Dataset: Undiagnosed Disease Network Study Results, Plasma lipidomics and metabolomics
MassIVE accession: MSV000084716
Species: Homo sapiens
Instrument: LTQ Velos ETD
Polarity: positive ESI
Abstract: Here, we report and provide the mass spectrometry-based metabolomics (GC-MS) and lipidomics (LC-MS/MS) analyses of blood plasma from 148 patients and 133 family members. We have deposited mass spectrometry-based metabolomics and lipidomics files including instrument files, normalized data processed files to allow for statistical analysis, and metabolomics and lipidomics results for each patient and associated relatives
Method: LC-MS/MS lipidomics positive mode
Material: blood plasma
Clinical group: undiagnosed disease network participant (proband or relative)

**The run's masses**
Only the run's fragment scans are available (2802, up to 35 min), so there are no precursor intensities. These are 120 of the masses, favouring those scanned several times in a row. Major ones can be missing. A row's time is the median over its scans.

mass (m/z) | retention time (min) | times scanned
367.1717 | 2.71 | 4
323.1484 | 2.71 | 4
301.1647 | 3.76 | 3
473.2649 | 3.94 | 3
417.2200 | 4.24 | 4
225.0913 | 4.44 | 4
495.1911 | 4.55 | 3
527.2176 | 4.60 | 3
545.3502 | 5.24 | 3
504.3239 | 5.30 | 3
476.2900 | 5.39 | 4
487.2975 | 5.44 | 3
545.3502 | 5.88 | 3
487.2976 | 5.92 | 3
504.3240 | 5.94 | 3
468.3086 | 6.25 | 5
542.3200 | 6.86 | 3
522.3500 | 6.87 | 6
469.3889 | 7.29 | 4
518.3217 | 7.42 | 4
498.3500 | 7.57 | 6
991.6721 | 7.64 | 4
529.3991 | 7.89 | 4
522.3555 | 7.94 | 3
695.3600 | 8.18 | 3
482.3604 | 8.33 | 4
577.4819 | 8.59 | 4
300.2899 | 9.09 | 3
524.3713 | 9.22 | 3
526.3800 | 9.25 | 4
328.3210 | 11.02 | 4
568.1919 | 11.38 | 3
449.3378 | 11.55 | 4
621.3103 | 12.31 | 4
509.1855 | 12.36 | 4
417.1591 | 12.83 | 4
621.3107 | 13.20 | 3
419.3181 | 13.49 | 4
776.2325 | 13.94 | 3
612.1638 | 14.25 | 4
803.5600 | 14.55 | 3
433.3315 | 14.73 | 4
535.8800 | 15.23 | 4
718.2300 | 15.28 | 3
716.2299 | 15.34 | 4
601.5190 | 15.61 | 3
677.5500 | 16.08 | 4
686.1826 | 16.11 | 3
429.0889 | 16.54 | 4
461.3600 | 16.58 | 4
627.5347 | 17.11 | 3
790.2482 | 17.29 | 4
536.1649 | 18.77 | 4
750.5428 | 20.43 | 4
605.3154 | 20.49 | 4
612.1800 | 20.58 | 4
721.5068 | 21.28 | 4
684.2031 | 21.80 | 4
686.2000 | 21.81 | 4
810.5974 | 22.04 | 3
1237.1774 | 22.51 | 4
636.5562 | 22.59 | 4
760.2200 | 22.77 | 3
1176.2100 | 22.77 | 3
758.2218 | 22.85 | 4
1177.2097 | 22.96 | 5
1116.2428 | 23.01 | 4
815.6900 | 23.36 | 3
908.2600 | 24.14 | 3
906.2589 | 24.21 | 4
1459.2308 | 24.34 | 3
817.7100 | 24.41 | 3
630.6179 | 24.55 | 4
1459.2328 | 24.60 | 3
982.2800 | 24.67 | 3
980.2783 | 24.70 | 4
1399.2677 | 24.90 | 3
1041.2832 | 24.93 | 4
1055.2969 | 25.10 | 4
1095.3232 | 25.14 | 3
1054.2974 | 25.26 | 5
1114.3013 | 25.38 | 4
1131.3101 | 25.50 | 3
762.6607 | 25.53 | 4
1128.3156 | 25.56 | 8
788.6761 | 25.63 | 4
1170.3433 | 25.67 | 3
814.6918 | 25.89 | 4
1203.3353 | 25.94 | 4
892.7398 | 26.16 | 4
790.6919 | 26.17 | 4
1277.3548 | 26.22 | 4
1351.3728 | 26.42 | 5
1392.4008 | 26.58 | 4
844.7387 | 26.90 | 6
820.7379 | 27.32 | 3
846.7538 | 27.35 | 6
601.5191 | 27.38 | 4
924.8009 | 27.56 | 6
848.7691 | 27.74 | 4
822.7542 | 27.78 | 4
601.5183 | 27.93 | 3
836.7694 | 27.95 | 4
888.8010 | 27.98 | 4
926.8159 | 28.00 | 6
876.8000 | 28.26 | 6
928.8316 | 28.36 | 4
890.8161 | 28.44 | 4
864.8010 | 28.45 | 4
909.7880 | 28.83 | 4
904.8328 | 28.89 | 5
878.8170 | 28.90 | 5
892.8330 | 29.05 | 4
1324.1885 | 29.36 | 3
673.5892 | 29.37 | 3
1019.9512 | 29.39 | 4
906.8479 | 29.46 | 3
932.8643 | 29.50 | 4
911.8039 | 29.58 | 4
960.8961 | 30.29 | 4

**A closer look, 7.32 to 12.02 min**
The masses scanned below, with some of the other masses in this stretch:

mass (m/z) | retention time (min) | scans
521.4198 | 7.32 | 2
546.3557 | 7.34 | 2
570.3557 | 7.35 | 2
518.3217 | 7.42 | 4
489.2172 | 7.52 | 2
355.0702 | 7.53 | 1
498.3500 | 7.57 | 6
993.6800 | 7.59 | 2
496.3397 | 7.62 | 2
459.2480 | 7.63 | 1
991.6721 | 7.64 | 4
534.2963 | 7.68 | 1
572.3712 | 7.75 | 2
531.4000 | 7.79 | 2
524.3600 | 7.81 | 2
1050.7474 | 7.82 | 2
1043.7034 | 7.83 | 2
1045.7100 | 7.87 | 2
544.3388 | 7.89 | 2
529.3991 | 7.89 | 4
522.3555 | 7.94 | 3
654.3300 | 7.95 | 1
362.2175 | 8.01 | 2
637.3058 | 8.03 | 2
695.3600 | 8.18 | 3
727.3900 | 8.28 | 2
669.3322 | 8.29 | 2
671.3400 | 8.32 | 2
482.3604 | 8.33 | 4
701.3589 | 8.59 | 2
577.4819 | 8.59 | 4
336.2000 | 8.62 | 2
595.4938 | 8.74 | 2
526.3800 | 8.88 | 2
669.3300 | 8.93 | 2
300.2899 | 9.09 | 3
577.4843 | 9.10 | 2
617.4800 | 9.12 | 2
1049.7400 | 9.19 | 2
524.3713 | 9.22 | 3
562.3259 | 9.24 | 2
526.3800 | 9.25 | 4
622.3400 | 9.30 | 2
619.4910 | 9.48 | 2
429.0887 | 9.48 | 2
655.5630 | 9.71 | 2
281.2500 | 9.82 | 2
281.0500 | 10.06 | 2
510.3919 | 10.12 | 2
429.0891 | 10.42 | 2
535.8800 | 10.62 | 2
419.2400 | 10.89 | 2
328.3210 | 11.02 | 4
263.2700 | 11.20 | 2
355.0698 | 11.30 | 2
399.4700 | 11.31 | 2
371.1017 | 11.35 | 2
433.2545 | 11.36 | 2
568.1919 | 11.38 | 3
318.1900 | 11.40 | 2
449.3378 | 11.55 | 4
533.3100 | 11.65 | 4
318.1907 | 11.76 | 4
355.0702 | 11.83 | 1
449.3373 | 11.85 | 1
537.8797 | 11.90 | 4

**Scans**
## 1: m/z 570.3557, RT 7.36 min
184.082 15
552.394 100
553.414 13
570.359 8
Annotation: Tentative composition C30H53NO7P+. This scan alone may not settle the call. Some main peaks are unassigned, so the spectrum may be mixed.

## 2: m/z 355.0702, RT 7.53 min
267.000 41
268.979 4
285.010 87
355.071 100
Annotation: Likely siloxane background ion. Estimated probability 0.95.

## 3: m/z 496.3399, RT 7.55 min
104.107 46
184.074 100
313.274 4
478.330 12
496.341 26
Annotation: lysophosphatidylcholine; LPC 16:0; C24H50NO7P; [M+H]+. Branching and the place of the chain on the backbone are not determined.
Assigned peaks:
  104.107 = C5H14NO+
  184.074 = C5H15NO4P+
  478.330 = C24H49NO6P+
  496.341 = C24H51NO7P+ (precursor)

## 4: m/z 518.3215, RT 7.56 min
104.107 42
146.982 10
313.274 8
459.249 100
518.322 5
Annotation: Probably LPC 16:0, C24H50NO7P, as [M+Na]+. Estimated probability 0.73.
Assigned peaks:
  104.107 = C5H14NO+
  146.982 = C2H5NaO4P+
  313.274 = C19H37O3+
  459.249 = C21H41NaO7P+
  518.322 = C24H50NNaO7P+ (precursor)

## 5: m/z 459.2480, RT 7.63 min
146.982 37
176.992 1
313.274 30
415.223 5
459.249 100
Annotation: Tentatively C=COP(=O)(O)OCC(O)COC(=O)CCCCCCCCCCCCCCC or a related isomer (C21H41O7P, [M+Na]+). Estimated probability 0.51. Class: Glycerophospholipids.
Assigned peaks:
  146.982 = C2H5NaO4P+
  313.274 = C19H37O3+
  415.223 = C19H37NaO6P+
  459.249 = C21H41NaO7P+ (precursor)
Ranked candidates for C21H41O7P [M+Na]+:
  C=COP(=O)(O)OCC(O)COC(=O)CCCCCCCCCCCCCCC, p=25%
  CCCCCCCCCCCCCCCC(=O)OCC(O)COP1(=O)OCCO1 (in silico), p=10%
  none of these, p=65%

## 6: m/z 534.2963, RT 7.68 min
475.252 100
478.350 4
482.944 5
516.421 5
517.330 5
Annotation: Appears at about the same time as scan 3, and the two masses fit one molecule, C24H50NO7P, as [M+H]+ there and [M+K]+ here. That would make the ion C24H50KNO7P+.

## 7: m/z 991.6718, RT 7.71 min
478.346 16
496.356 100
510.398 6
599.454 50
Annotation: Appears at about the same time as scan 3, and the two masses fit one molecule, C24H50NO7P, as [M+H]+ there and [2M+H]+ here. So this ion is probably C48H101N2O14P2+.
Assigned peaks:
  496.356 = C28H51NO4P+
  599.454 = C34H63O8+

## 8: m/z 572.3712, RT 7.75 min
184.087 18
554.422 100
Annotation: Composition C30H55NO7P+; not identified further. This scan alone may not settle the call. Some main peaks are unassigned, so the spectrum may be mixed.

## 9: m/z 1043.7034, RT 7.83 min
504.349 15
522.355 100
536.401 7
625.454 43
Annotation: Tentative composition C52H105N2O14P2+. Some main peaks are unassigned, so the spectrum may be mixed.

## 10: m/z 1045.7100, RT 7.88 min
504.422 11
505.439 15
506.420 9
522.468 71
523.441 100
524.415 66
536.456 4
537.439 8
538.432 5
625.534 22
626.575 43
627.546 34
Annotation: Tentative composition C52H105N2O14P2+. The selected precursor is its M+2 isotope peak.

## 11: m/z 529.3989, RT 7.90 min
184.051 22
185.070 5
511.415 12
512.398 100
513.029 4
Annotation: Tentative composition C32H53N2O4+. This scan alone may not settle the call. Estimated probability 0.86.
Assigned peaks:
  184.051 = C12H8O2+•
  185.070 = C11H9N2O+
  512.398 = C32H52N2O3+•

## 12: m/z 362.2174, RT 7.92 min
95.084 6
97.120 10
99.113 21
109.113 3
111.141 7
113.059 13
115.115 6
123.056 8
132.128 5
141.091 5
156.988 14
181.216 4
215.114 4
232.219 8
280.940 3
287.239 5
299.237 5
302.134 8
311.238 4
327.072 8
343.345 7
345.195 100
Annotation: Composition C17H32NO7+; not identified further. This scan alone may not settle the call.

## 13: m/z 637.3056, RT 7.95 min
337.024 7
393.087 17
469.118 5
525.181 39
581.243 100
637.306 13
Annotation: Tentative composition C33H51O8P2+. This ion alone may not settle the call. Estimated probability 0.71.
Assigned peaks:
  337.024 = C11H15O8P2+
  393.087 = C15H23O8P2+
  469.118 = C21H27O8P2+
  525.181 = C25H35O8P2+
  581.243 = C29H43O8P2+
  637.306 = C33H51O8P2+ (precursor)

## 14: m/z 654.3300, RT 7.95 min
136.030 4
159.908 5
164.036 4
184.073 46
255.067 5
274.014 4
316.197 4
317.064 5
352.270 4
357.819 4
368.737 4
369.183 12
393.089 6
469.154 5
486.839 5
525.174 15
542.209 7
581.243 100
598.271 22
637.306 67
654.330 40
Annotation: Tentative composition C33H54NO8P2+. Estimated probability 0.62.
Assigned peaks:
  184.073 = C5H15NO4P+
  369.183 = C19H30O5P+
  469.154 = C22H31O7P2+
  542.209 = C25H38NO8P2+
  581.243 = C29H43O8P2+
  598.271 = C29H46NO8P2+
  637.306 = C33H51O8P2+
  654.330 = C33H54NO8P2+ (precursor)

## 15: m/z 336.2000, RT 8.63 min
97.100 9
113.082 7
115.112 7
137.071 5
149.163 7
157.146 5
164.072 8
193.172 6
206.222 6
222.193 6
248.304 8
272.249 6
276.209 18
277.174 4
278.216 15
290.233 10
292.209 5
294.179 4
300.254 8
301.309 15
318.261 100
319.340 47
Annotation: Low-mass fragments fit 137.071 C7H9N2O+, 115.112 C7H15O+, 113.082 C4H9N4+.

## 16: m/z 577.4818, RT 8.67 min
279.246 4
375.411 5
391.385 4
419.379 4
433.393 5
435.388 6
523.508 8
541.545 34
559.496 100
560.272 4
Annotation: Composition C36H65O5+; not identified further. This scan alone may not settle the call. Some main peaks are unassigned, so the spectrum may be mixed.

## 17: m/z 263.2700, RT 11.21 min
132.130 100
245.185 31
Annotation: Tentative composition C14H35N2O2+. This scan alone may not settle the call. Some main peaks are unassigned, so the spectrum may be mixed.

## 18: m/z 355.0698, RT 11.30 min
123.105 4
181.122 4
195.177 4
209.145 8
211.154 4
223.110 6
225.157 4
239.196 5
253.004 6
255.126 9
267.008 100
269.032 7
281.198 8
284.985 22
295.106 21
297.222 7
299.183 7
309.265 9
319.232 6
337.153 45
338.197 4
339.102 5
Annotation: Likely siloxane background ion. This scan alone may not settle the call. Estimated probability 0.93.

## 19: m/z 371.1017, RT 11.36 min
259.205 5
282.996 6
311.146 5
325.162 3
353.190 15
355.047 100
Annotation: Likely siloxane background ion. This scan alone may not settle the call. Estimated probability 0.93.

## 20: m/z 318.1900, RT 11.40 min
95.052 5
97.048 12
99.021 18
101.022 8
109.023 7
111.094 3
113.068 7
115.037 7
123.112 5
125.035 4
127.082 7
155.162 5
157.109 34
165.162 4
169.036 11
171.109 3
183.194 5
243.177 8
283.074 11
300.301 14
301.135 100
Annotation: Composition C15H28NO6+; not identified further. This scan alone may not settle the call. Some main peaks are unassigned, so the spectrum may be mixed.

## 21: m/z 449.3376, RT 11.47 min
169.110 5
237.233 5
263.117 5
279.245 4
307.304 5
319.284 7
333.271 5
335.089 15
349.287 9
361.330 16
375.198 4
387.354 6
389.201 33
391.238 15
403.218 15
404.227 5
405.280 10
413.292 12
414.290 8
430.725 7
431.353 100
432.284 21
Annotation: Tentative composition C26H45N2O4+. This scan alone may not settle the call.

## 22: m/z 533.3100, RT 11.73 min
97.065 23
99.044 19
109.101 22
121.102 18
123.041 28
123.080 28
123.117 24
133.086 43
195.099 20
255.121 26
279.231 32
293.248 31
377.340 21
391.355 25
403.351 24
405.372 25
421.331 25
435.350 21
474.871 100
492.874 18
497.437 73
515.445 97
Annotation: Low-mass fragments fit 133.086 C6H13O3+, 123.117 C9H15+, 123.080 C8H11O+, 121.102 C9H13+, 109.101 C8H13+, 99.044 C5H7O2+, 97.065 C6H9O+.

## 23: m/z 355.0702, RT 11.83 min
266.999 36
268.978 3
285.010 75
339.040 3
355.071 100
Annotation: Likely siloxane background ion. Estimated probability 0.95.

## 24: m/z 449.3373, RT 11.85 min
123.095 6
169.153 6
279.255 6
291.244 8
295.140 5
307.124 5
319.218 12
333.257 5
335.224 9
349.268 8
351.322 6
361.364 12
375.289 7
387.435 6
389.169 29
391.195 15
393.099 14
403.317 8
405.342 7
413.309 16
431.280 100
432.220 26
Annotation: Tentative composition C26H45N2O4+. This scan alone may not settle the call.

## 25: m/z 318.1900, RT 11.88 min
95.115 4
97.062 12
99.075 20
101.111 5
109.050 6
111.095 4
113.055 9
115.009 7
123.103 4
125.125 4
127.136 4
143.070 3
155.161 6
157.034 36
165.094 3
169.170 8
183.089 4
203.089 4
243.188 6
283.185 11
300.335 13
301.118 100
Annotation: Composition C15H28NO6+; not identified further. This scan alone may not settle the call. Some main peaks are unassigned, so the spectrum may be mixed.

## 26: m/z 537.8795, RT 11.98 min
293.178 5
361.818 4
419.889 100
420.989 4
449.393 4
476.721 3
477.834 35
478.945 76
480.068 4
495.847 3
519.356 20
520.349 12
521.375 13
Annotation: Likely inorganic or metal-containing ion. Estimated probability 0.80.

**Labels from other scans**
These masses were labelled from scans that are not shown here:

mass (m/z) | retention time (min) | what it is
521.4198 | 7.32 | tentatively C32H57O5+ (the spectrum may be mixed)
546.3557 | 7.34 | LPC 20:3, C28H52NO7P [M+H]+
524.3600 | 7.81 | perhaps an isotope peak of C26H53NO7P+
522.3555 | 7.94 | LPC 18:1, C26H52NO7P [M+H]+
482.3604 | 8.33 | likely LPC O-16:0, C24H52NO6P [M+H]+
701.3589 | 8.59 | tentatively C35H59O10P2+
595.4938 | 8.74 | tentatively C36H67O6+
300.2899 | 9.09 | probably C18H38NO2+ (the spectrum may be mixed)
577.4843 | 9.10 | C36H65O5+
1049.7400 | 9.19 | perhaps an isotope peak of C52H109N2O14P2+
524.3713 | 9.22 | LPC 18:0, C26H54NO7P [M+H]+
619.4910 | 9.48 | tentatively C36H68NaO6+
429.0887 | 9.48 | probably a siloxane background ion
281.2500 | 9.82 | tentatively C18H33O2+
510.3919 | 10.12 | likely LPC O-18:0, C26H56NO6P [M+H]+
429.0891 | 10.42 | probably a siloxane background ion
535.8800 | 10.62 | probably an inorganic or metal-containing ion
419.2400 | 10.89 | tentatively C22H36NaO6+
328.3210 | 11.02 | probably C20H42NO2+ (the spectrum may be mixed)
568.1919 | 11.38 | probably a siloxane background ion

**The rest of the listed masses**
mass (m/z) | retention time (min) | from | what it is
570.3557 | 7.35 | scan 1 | tentatively C30H53NO7P+ (the spectrum may be mixed)
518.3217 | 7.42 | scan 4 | likely LPC 16:0, C24H50NO7P [M+Na]+
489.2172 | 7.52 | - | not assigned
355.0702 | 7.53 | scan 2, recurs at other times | probably a siloxane background ion (perhaps background, or a peak's tail)
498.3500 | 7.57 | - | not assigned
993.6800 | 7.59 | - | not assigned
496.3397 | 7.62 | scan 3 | LPC 16:0, C24H50NO7P [M+H]+
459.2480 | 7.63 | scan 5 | tentatively C=COP(=O)(O)OCC(O)COC(=O)CCCCCCCCCCCCCCC or an isomer, C21H41O7P [M+Na]+
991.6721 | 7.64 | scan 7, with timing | probably [2M+H]+ of the molecule that gives 496.3397 (LPC 16:0)
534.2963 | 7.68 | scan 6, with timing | probably [M+K]+ of the molecule that gives 496.3397 (LPC 16:0)
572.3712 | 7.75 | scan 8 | probably C30H55NO7P+ (the spectrum may be mixed)
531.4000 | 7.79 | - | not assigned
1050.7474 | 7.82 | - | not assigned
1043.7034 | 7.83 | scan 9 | tentatively C52H105N2O14P2+ (the spectrum may be mixed)
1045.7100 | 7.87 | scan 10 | perhaps an isotope peak of C52H105N2O14P2+
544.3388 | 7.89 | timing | probably [M+Na]+ of the molecule that gives 522.3555 (LPC 18:1)
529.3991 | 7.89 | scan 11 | tentatively C32H53N2O4+
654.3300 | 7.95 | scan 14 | tentatively C33H54NO8P2+
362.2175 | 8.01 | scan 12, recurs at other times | probably C17H32NO7+ (perhaps background, or a peak's tail)
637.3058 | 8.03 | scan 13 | tentatively C33H51O8P2+
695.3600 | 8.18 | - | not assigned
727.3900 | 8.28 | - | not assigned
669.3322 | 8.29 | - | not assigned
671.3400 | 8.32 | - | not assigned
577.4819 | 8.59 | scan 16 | probably C36H65O5+ (the spectrum may be mixed)
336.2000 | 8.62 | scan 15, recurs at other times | not assigned (perhaps background, or a peak's tail)
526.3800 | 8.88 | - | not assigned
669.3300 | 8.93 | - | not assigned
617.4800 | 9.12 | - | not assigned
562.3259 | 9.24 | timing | probably [M+K]+ of the molecule that gives 524.3713 (LPC 18:0)
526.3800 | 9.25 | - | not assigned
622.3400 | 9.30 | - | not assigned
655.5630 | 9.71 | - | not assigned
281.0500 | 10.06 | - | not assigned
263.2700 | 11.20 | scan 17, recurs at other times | tentatively C14H35N2O2+ (the spectrum may be mixed) (perhaps background, or a peak's tail)
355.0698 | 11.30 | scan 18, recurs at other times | probably a siloxane background ion (perhaps background, or a peak's tail)
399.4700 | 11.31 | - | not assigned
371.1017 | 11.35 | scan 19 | probably a siloxane background ion
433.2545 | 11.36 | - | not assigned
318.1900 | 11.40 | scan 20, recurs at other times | probably C15H28NO6+ (the spectrum may be mixed) (perhaps background, or a peak's tail)
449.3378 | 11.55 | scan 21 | tentatively C26H45N2O4+
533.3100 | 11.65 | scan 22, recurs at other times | not assigned (perhaps background, or a peak's tail)
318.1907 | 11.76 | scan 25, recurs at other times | probably C15H28NO6+ (the spectrum may be mixed) (perhaps background, or a peak's tail)
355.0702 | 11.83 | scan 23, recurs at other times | probably a siloxane background ion (perhaps background, or a peak's tail)
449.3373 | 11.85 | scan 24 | tentatively C26H45N2O4+
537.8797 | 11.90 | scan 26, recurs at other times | probably an inorganic or metal-containing ion (perhaps background, or a peak's tail)

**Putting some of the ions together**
- At 7.62 min, 3 masses probably come from one molecule, LPC 16:0 (C24H50NO7P): 496.3397 [M+H]+, 534.2963 [M+K]+ and 991.6721 [2M+H]+.
- At 7.94 min, 2 masses probably come from one molecule, LPC 18:1 (C26H52NO7P): 522.3555 [M+H]+ and 544.3388 [M+Na]+.
- At 9.22 min, 2 masses probably come from one molecule, LPC 18:0 (C26H54NO7P): 524.3713 [M+H]+ and 562.3259 [M+K]+.